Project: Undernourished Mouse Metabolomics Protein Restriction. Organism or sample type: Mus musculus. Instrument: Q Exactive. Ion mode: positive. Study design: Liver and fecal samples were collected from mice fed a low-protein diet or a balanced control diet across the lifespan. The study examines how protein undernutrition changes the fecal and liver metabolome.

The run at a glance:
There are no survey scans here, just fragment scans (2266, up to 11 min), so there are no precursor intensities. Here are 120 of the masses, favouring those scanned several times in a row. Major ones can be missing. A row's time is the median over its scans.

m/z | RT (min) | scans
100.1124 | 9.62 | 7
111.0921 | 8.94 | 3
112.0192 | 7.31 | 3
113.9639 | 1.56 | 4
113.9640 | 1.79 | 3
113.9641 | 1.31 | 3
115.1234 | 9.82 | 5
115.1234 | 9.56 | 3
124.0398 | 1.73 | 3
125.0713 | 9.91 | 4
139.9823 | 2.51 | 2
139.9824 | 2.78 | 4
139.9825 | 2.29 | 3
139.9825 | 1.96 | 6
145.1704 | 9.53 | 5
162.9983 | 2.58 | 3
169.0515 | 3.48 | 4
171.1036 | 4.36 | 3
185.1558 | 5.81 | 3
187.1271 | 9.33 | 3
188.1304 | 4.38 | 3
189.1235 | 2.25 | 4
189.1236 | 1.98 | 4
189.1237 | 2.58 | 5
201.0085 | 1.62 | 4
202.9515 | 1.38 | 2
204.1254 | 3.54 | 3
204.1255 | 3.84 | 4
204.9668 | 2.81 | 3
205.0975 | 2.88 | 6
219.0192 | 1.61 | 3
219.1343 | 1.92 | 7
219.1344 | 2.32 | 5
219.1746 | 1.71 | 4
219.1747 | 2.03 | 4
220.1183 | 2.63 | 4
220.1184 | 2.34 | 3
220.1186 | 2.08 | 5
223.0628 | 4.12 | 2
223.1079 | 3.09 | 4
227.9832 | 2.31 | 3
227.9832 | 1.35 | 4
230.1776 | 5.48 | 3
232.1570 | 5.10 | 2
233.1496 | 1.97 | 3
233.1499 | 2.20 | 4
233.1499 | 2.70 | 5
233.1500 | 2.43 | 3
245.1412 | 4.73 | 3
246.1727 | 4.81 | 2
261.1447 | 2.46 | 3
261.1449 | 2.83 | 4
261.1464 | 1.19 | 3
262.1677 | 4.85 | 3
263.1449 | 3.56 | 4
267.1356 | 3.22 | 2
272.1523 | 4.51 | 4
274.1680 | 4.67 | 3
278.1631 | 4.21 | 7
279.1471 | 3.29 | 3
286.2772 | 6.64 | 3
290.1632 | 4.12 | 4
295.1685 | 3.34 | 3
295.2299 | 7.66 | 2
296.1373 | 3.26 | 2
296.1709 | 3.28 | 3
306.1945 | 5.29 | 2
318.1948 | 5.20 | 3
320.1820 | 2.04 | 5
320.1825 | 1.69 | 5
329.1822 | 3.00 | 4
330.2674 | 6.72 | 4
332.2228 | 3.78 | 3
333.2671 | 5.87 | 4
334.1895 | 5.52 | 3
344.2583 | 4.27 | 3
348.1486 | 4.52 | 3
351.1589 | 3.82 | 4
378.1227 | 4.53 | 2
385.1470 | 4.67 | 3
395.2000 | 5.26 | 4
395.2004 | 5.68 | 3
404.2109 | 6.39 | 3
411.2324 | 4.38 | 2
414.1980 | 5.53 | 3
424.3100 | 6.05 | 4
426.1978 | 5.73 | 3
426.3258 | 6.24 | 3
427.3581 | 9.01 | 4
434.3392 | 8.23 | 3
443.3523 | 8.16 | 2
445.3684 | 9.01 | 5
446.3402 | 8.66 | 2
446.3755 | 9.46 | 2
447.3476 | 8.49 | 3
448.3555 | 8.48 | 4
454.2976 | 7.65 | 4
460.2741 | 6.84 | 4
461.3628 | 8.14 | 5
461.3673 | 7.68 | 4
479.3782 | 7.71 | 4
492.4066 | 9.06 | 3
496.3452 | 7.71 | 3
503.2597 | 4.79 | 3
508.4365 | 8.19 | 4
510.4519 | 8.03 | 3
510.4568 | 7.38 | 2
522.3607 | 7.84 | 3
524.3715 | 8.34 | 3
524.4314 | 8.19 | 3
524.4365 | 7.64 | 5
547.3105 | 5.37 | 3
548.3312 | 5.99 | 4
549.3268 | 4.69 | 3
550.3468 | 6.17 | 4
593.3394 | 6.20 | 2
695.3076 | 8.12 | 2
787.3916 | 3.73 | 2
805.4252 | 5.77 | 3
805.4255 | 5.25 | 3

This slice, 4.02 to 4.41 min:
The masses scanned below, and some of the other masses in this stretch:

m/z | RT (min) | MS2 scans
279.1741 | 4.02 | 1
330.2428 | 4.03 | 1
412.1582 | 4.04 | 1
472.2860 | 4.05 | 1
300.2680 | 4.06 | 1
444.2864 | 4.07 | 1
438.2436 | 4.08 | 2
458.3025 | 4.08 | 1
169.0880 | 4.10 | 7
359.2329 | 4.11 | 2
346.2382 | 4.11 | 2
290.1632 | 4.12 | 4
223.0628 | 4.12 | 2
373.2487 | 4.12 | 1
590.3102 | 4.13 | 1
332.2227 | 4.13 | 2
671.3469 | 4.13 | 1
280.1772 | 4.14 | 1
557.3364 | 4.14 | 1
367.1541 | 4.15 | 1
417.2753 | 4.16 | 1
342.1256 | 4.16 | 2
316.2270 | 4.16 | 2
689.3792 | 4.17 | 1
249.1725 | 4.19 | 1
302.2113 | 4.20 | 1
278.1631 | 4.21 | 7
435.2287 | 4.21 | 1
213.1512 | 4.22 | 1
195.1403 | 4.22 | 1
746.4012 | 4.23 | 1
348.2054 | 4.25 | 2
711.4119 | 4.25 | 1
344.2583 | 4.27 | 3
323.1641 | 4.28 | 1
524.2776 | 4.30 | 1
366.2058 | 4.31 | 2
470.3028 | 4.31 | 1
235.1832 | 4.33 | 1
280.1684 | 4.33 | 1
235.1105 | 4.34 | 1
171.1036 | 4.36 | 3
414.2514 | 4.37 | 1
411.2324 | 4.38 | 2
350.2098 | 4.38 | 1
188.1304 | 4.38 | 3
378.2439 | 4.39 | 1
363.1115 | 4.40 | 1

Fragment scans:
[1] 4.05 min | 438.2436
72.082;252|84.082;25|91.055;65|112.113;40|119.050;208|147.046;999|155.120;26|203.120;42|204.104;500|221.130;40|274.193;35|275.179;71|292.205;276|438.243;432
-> Tentatively Dicoumaroyl Spermidine, O=C(C=Cc1ccc(O)cc1)NCCCCNCCCNC(=O)C=Cc1ccc(O)cc1 (C25H31N3O4, [M+H]+).
Peak formulas, by exact mass:
- 438.243: C25H32N3O4+ precursor
- 221.130: C12H17N2O2+
- 204.104: C12H14NO2+
- 203.120: C12H15N2O+
- 147.046: C9H7O2+
- 119.050: C8H7O+
- 112.113: C7H14N+
- 91.055: C7H7+
- 72.082: C4H10N+
Candidates for C25H31N3O4 [M+H]+, with the chance of each:
- Dicoumaroyl Spermidine, O=C(C=Cc1ccc(O)cc1)NCCCCNCCCNC(=O)C=Cc1ccc(O)cc1, p=0.53
- O=C1CC(c2ccc(O)cc2)NCCCN(C(=O)C=Cc2ccc(O)cc2)CCCCN1, p=0.09
- O=C1CC(c2ccc(O)cc2)NCCCCN(C(=O)C=Cc2ccc(O)cc2)CCCN1 (in silico), p=0.03
- something else, p=0.35

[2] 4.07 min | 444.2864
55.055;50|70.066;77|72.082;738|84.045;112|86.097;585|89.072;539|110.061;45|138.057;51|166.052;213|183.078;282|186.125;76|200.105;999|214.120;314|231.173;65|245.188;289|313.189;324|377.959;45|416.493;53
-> Ion C20H38N5O6+, likely [M+H]+ of C20H37N5O6; structure open. This scan alone may not settle the call.
Peak formulas, by exact mass:
- 214.120: C9H16N3O3+
- 186.125: C8H16N3O2+
- 183.078: C8H11N2O3+
- 166.052: C8H8NO3+
- 138.057: C7H8NO2+
- 110.061: C6H8NO+
- 89.072: C3H9N2O+
- 86.097: C5H12N+
- 84.045: C4H6NO+
- 72.082: C4H10N+
- 70.066: C4H8N+
- 55.055: C4H7+

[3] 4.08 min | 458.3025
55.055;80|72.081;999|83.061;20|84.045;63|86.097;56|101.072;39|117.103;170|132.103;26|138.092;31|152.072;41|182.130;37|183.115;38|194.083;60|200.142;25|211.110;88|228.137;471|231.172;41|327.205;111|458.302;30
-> Ion C21H40N5O6+, likely [M+H]+ of C21H39N5O6; structure open. This scan alone may not settle the call.
Peak formulas, by exact mass:
- 458.302: C21H40N5O6+ precursor
- 194.083: C10H12NO3+
- 152.072: C8H10NO2+
- 117.103: C5H13N2O+
- 86.097: C5H12N+
- 84.045: C4H6NO+
- 72.081: C4H10N+
- 55.055: C4H7+

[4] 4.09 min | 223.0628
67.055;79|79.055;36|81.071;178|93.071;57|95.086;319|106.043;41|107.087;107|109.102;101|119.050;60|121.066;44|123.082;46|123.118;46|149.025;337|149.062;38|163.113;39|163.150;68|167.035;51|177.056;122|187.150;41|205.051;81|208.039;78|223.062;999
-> Composition C11H11O5+; not identified further. This scan alone may not settle the call.
Peak formulas, by exact mass:
- 223.062: C11H11O5+ precursor
- 205.051: C11H9O4+ (H2O lost)
- 177.056: C10H9O3+ (CH2O2 lost)
- 167.035: C8H7O4+ (C3H4O lost)
- 149.062: C9H9O2+ (C2H2O3 lost)
- 149.025: C8H5O3+ (C3H6O2 lost)
- 123.082: C8H11O+ (C3O4 lost)
- 121.066: C8H9O+
- 119.050: C8H7O+
- 107.087: C8H11+
- 93.071: C7H9+
- 79.055: C6H7+
- 67.055: C5H7+

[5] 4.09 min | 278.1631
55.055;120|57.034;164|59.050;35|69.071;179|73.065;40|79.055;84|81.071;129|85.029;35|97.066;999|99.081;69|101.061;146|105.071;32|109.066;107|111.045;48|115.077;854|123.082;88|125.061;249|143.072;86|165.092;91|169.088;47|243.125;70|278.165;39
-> Ion C12H24NO6+, likely [M+NH4]+ of C12H20O6; structure open. This scan alone may not settle the call.
Peak formulas, by exact mass:
- 243.125: C12H19O5+ (H2O + NH3 lost)
- 169.088: C9H13O3+
- 165.092: C10H13O2+
- 143.072: C7H11O3+
- 125.061: C7H9O2+
- 123.082: C8H11O+
- 115.077: C6H11O2+
- 111.045: C6H7O2+
- 109.066: C7H9O+
- 101.061: C5H9O2+
- 99.081: C6H11O+
- 97.066: C6H9O+
- 81.071: C6H9+
- 79.055: C6H7+
- 69.071: C5H9+
- 57.034: C3H5O+
- 55.055: C4H7+

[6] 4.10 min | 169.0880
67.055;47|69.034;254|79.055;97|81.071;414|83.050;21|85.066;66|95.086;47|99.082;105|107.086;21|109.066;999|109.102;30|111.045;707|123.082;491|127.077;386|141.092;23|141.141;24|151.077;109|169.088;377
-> Composition C9H13O3+; not identified further. This scan alone may not settle the call.
Peak formulas, by exact mass:
- 169.088: C9H13O3+ precursor
- 151.077: C9H11O2+ (H2O lost)
- 127.077: C7H11O2+ (C2H2O lost)
- 123.082: C8H11O+ (CH2O2 lost)
- 111.045: C6H7O2+ (C3H6O lost)
- 109.066: C7H9O+ (C2H4O2 lost)
- 99.082: C6H11O+ (C3H2O2 lost)
- 95.086: C7H11+ (C2H2O3 lost)
- 85.066: C5H9O+ (C4H4O2 lost)
- 81.071: C6H9+ (C3H4O3 lost)
- 79.055: C6H7+ (C3H6O3 lost)
- 69.034: C4H5O+
- 67.055: C5H7+

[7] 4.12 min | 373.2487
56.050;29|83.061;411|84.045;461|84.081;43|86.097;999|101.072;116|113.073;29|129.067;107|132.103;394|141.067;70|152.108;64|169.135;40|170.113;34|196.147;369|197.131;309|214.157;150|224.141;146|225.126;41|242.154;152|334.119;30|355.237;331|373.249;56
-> Ion C17H33N4O5+, likely [M+H]+ of C17H32N4O5; structure open.
Peak formulas, by exact mass:
- 373.249: C17H33N4O5+ precursor
- 355.237: C17H31N4O4+ (H2O lost)
- 242.154: C16H20NO+
- 224.141: C11H18N3O2+
- 197.131: C10H17N2O2+
- 169.135: C9H17N2O+
- 152.108: C9H14NO+
- 141.067: C6H9N2O2+
- 132.103: C6H14NO2+
- 129.067: C5H9N2O2+
- 101.072: C4H9N2O+
- 86.097: C5H12N+
- 84.081: C5H10N+
- 84.045: C4H6NO+
- 83.061: C4H7N2+
Candidates for C17H32N4O5 [M+H]+, with the chance of each:
- Gln-Ile-Leu, CCC(C)C(NC(=O)C(N)CCC(N)=O)C(=O)NC(CC(C)C)C(=O)O, p=0.08
- Gln-Leu-Ile, CCC(C)C(NC(=O)C(CC(C)C)NC(=O)C(N)CCC(N)=O)C(=O)O, p=0.05
- Gln-Leu-Leu, CC(C)CC(NC(=O)C(CC(C)C)NC(=O)C(N)CCC(N)=O)C(=O)O, p=0.05
- something else, p=0.82

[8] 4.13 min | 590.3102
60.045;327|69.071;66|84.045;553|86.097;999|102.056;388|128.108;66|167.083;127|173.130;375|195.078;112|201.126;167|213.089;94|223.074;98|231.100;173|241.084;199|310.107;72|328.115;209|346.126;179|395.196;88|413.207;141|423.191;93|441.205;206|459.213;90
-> Ion C25H44N5O11+, likely [M+H]+ of C25H43N5O11; structure open. This scan alone may not settle the call.
Peak formulas, by exact mass:
- 346.126: C13H20N3O8+
- 328.115: C13H18N3O7+
- 195.078: C9H11N2O3+
- 173.130: C8H17N2O2+
- 167.083: C8H11N2O2+
- 128.108: C7H14NO+
- 102.056: C4H8NO2+
- 86.097: C5H12N+
- 84.045: C4H6NO+
- 69.071: C5H9+
- 60.045: C2H6NO+

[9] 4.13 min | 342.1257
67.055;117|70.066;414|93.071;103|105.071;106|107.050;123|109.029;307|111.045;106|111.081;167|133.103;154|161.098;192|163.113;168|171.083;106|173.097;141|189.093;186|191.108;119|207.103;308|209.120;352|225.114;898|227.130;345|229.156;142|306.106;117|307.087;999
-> Ion formula probably C12H24NO8S+.
Peak formulas, by exact mass:
- 307.087: C12H19O7S+ (H2O + NH3 lost)
- 225.114: C9H21O4S+
- 209.120: C9H21O3S+
- 207.103: C9H19O3S+
- 191.108: C9H19O2S+
- 173.097: C12H13O+
- 163.113: C11H15O+
- 161.098: C11H13O+
- 133.103: C10H13+
- 111.081: C7H11O+
- 111.045: C6H7O2+
- 109.029: C6H5O2+
- 107.050: C7H7O+
- 105.071: C8H9+
- 93.071: C7H9+
- 67.055: C5H7+

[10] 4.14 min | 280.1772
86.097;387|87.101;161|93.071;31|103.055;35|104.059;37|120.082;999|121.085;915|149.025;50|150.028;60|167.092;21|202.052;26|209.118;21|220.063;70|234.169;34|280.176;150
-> Tentatively H-Ile-Phe, CCC(C)C(N)C(=O)NC(Cc1ccccc1)C(=O)O or a related isomer (C15H22N2O3, [M+H]+). The selected precursor is its M+1 isotope peak.

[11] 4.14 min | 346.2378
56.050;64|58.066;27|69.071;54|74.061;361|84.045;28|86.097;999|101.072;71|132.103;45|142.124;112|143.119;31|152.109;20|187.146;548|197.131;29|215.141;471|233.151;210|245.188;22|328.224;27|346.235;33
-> Ion C16H32N3O5+, likely [M+H]+ of C16H31N3O5; structure open. Likely class: Polypeptides.
Peak formulas, by exact mass:
- 346.235: C16H32N3O5+ precursor
- 233.151: C10H21N2O4+
- 215.141: C10H19N2O3+
- 187.146: C9H19N2O2+
- 142.124: C8H16NO+
- 132.103: C6H14NO2+
- 101.072: C4H9N2O+
- 86.097: C5H12N+
- 74.061: C3H8NO+
- 69.071: C5H9+
- 56.050: C3H6N+
Candidates for C16H31N3O5 [M+H]+, with the chance of each:
- Thr-Ile-Ile, CCC(C)C(NC(=O)C(NC(=O)C(N)C(C)O)C(C)CC)C(=O)O, p=0.13
- Thr-Ile-Leu, CCC(C)C(NC(=O)C(N)C(C)O)C(=O)NC(CC(C)C)C(=O)O, p=0.07
- Thr-Leu-Ile, CCC(C)C(NC(=O)C(CC(C)C)NC(=O)C(N)C(C)O)C(=O)O, p=0.05
- something else, p=0.75

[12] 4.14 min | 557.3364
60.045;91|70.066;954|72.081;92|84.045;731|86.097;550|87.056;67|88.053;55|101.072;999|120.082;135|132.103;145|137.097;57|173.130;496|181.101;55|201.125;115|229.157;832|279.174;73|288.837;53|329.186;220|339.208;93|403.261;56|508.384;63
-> Fragments with one fitting formula: 101.072 C4H9N2O+, 87.056 C3H7N2O+, 86.097 C5H12N+, 84.045 C4H6NO+, 72.081 C4H10N+, 70.066 C4H8N+, 60.045 C2H6NO+.

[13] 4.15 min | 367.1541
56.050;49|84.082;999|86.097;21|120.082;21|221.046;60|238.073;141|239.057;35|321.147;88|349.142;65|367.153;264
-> Ion formula probably C17H24ClN4O3+.
Peak formulas, by exact mass:
- 367.153: C17H24ClN4O3+ precursor
- 349.142: C17H22ClN4O2+ (H2O lost)
- 321.147: C16H22ClN4O+ (CH2O2 lost)
- 238.073: C11H13ClN3O+
- 84.082: C5H10N+
- 56.050: C3H6N+

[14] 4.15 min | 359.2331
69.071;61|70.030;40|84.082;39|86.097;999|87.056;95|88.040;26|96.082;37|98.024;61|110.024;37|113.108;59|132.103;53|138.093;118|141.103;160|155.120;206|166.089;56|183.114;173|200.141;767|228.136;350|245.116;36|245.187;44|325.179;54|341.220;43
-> Ion C16H31N4O5+, likely [M+H]+ of C16H30N4O5; structure open. This scan alone may not settle the call.
Peak formulas, by exact mass:
- 341.220: C16H29N4O4+ (H2O lost)
- 245.187: C12H25N2O3+
- 183.114: C9H15N2O2+
- 166.089: C9H12NO2+
- 155.120: C8H15N2O+
- 141.103: C7H13N2O+
- 138.093: C8H12NO+
- 132.103: C6H14NO2+
- 113.108: C6H13N2+
- 98.024: C4H4NO2+
- 87.056: C3H7N2O+
- 86.097: C5H12N+
- 70.030: C3H4NO+
- 69.071: C5H9+
Candidates for C16H30N4O5 [M+H]+, with the chance of each:
- Leu-Asn-Ile, CCC(C)C(NC(=O)C(CC(N)=O)NC(=O)C(N)CC(C)C)C(=O)O, p=0.13
- Ile-Asn-Ile, CCC(C)C(N)C(=O)NC(CC(N)=O)C(=O)NC(C(=O)O)C(C)CC, p=0.08
- Ile-Asn-Leu, CCC(C)C(N)C(=O)NC(CC(N)=O)C(=O)NC(CC(C)C)C(=O)O, p=0.05
- Leu-Asn-Leu, CC(C)CC(N)C(=O)NC(CC(N)=O)C(=O)NC(CC(C)C)C(=O)O, p=0.04
- something else, p=0.70

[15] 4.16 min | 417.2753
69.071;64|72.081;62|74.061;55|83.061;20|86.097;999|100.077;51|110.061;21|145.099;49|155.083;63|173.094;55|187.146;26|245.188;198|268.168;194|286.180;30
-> Fragments with one fitting formula: 86.097 C5H12N+, 74.061 C3H8NO+, 72.081 C4H10N+, 69.071 C5H9+. Formula candidates: C24H37N2O4+ 0.27.

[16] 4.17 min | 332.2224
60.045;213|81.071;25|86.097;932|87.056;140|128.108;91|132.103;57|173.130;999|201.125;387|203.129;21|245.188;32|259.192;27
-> Ion C15H30N3O5+, likely [M+H]+ of C15H29N3O5; structure open. This scan alone may not settle the call.
Peak formulas, by exact mass:
- 201.125: C9H17N2O3+
- 173.130: C8H17N2O2+
- 132.103: C6H14NO2+
- 128.108: C7H14NO+
- 87.056: C3H7N2O+
- 86.097: C5H12N+
- 60.045: C2H6NO+
Candidates for C15H29N3O5 [M+H]+, with the chance of each:
- Ile-Ser-Ile, CCC(C)C(N)C(=O)NC(CO)C(=O)NC(C(=O)O)C(C)CC, p=0.09
- Leu-Ser-Leu, CC(C)CC(N)C(=O)NC(CO)C(=O)NC(CC(C)C)C(=O)O, p=0.05
- Ile-Ser-Leu, CCC(C)C(N)C(=O)NC(CO)C(=O)NC(CC(C)C)C(=O)O, p=0.04
- Leu-Ser-Ile, CCC(C)C(NC(=O)C(CO)NC(=O)C(N)CC(C)C)C(=O)O, p=0.03
- something else, p=0.79

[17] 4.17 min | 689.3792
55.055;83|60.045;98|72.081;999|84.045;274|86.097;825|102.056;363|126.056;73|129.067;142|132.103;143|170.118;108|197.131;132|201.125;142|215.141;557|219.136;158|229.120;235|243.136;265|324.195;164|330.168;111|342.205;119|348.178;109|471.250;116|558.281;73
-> Ion C30H53N6O12+, likely [M+H]+ of C30H52N6O12; structure open. Likely class: Carboxylic acids and derivatives.
Peak formulas, by exact mass:
- 471.250: C21H35N4O8+
- 215.141: C10H19N2O3+
- 201.125: C9H17N2O3+
- 197.131: C10H17N2O2+
- 170.118: C9H16NO2+
- 132.103: C6H14NO2+
- 129.067: C5H9N2O2+
- 126.056: C6H8NO2+
- 102.056: C4H8NO2+
- 86.097: C5H12N+
- 84.045: C4H6NO+
- 72.081: C4H10N+
- 60.045: C2H6NO+
- 55.055: C4H7+

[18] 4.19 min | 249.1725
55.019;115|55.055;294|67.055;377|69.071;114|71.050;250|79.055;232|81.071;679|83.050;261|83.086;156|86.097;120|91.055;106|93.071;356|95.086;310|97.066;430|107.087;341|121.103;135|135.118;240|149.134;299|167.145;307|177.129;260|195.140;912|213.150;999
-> Precursor loses 2 H2O to 213.150, 3 H2O to 195.140. Fragments with one fitting formula: 86.097 C5H12N+, 83.086 C6H11+, 69.071 C5H9+, 55.055 C4H7+.

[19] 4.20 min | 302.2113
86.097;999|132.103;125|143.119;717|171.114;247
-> Ion formula probably C14H28N3O4+. This scan alone may not settle the call.
Peak formulas, by exact mass:
- 171.114: C8H15N2O2+
- 143.119: C7H15N2O+
- 132.103: C6H14NO2+
- 86.097: C5H12N+
Candidates for C14H27N3O4 [M+H]+, with the chance of each:
- CC(C)CC(N)C(=O)NCC(=O)NC(CC(C)C)C(=O)O, p=0.05
- Gly-Leu-Leu, CC(C)CC(NC(=O)C(CC(C)C)NC(=O)CN)C(=O)O, p=0.04
- Gly-Leu-Ile, CCC(C)C(NC(=O)C(CC(C)C)NC(=O)CN)C(=O)O, p=0.04
- something else, p=0.87

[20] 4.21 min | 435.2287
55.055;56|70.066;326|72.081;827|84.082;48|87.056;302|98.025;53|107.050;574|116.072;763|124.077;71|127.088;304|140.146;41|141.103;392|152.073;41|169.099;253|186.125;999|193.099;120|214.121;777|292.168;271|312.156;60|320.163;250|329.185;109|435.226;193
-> Ion C21H31N4O6+, likely [M+H]+ of C21H30N4O6; structure open. Likely class: Carboxylic acids and derivatives. This scan alone may not settle the call.
Peak formulas, by exact mass:
- 435.226: C21H31N4O6+ precursor
- 320.163: C16H22N3O4+
- 312.156: C14H22N3O5+
- 193.099: C10H13N2O2+
- 169.099: C8H13N2O2+
- 152.073: C8H10NO2+
- 141.103: C7H13N2O+
- 127.088: C6H11N2O+
- 124.077: C7H10NO+
- 116.072: C5H10NO2+
- 107.050: C7H7O+
- 98.025: C4H4NO2+
- 87.056: C3H7N2O+
- 84.082: C5H10N+
- 72.081: C4H10N+
- 70.066: C4H8N+
- 55.055: C4H7+

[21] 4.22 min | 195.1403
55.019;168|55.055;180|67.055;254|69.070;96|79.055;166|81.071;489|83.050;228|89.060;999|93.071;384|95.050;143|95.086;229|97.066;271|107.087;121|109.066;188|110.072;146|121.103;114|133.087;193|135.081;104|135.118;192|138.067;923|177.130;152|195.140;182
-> Ion formula probably C12H19O2+. This scan alone may not settle the call.
Peak formulas, by exact mass:
- 195.140: C12H19O2+ precursor
- 177.130: C12H17O+ (H2O lost)
- 135.118: C10H15+ (C2H4O2 lost)
- 135.081: C9H11O+ (C3H8O lost)
- 121.103: C9H13+ (C3H6O2 lost)
- 109.066: C7H9O+ (C5H10O lost)
- 107.087: C8H11+ (C4H8O2 lost)
- 97.066: C6H9O+ (C6H10O lost)
- 95.086: C7H11+
- 95.050: C6H7O+
- 93.071: C7H9+
- 83.050: C5H7O+
- 81.071: C6H9+
- 79.055: C6H7+
- 69.070: C5H9+
- 67.055: C5H7+
- 55.055: C4H7+
- 55.019: C3H3O+

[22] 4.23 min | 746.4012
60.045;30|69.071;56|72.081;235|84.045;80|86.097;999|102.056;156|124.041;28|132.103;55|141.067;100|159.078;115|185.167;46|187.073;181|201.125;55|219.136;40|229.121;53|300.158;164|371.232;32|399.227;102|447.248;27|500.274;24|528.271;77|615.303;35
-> Ion C32H56N7O13+, likely [M+H]+ of C32H55N7O13; structure open. This scan alone may not settle the call.
Peak formulas, by exact mass:
- 201.125: C9H17N2O3+
- 185.167: C10H21N2O+
- 159.078: C6H11N2O3+
- 141.067: C6H9N2O2+
- 132.103: C6H14NO2+
- 102.056: C4H8NO2+
- 86.097: C5H12N+
- 84.045: C4H6NO+
- 72.081: C4H10N+
- 69.071: C5H9+

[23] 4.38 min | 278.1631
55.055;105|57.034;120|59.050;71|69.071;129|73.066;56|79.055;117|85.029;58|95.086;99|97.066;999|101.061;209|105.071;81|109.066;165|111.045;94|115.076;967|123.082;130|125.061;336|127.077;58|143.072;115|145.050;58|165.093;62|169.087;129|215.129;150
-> Ion C12H24NO6+, likely [M+NH4]+ of C12H20O6; structure open. This scan alone may not settle the call.
Peak formulas, by exact mass:
- 215.129: C11H19O4+ (CH5NO2 lost)
- 169.087: C9H13O3+
- 165.093: C10H13O2+
- 145.050: C6H9O4+
- 143.072: C7H11O3+
- 127.077: C7H11O2+
- 125.061: C7H9O2+
- 123.082: C8H11O+
- 115.076: C6H11O2+
- 111.045: C6H7O2+
- 109.066: C7H9O+
- 105.071: C8H9+
- 101.061: C5H9O2+
- 97.066: C6H9O+
- 95.086: C7H11+
- 85.029: C4H5O2+
- 79.055: C6H7+
- 73.066: C4H9O+
- 69.071: C5H9+
- 59.050: C3H7O+
- 57.034: C3H5O+
- 55.055: C4H7+

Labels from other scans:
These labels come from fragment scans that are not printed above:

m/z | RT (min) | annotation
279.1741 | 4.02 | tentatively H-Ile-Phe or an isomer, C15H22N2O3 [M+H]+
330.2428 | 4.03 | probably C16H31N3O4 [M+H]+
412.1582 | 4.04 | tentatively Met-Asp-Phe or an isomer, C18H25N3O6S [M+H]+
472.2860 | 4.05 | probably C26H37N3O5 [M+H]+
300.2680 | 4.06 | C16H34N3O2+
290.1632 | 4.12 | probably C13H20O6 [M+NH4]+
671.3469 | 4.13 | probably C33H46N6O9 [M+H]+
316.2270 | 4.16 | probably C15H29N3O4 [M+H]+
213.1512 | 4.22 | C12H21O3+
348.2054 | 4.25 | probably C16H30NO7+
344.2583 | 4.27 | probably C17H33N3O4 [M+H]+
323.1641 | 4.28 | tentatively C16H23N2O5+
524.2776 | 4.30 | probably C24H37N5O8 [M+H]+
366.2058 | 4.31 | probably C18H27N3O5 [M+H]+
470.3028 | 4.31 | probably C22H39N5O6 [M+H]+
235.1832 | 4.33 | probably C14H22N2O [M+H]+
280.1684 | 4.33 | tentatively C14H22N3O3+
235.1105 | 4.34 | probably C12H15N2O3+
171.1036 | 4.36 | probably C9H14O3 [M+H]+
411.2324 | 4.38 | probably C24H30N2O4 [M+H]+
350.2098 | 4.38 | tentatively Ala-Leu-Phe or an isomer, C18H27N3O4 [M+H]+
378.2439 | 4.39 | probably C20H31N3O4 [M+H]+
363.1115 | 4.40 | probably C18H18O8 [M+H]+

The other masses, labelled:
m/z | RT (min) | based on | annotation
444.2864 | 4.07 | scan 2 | probably C20H37N5O6 [M+H]+
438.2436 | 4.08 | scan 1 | tentatively Dicoumaroyl Spermidine, C25H31N3O4 [M+H]+
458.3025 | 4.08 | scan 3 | probably C21H39N5O6 [M+H]+
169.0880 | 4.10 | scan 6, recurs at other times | probably C9H13O3+ (perhaps background, or a peak's tail)
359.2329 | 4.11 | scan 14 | probably C16H30N4O5 [M+H]+
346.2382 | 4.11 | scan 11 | probably C16H31N3O5 [M+H]+
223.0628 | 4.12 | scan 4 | probably C11H11O5+
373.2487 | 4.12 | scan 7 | probably C17H32N4O5 [M+H]+
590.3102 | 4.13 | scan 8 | probably C25H43N5O11 [M+H]+
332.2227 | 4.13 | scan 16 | probably C15H29N3O5 [M+H]+
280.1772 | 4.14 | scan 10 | perhaps an isotope peak of C15H23N2O3+
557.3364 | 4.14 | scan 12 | not assigned
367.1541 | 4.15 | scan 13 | tentatively C17H24ClN4O3+
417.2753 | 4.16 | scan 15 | not assigned
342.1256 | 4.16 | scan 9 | tentatively C12H24NO8S+
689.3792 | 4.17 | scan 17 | probably C30H52N6O12 [M+H]+
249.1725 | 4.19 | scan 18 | not assigned
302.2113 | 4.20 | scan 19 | tentatively C14H28N3O4+
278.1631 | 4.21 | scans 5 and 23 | probably C12H20O6 [M+NH4]+
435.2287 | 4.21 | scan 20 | probably C21H30N4O6 [M+H]+
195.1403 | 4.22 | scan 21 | tentatively C12H19O2+
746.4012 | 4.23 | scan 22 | probably C32H55N7O13 [M+H]+
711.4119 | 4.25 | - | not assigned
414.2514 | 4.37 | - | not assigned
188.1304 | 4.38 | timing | probably [M+NH4]+ of the molecule that gives 171.1036 (C9H14O3)

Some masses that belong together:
- At 4.36 min, 2 masses probably come from one molecule, C9H14O3: 171.1036 [M+H]+ and 188.1304 [M+NH4]+.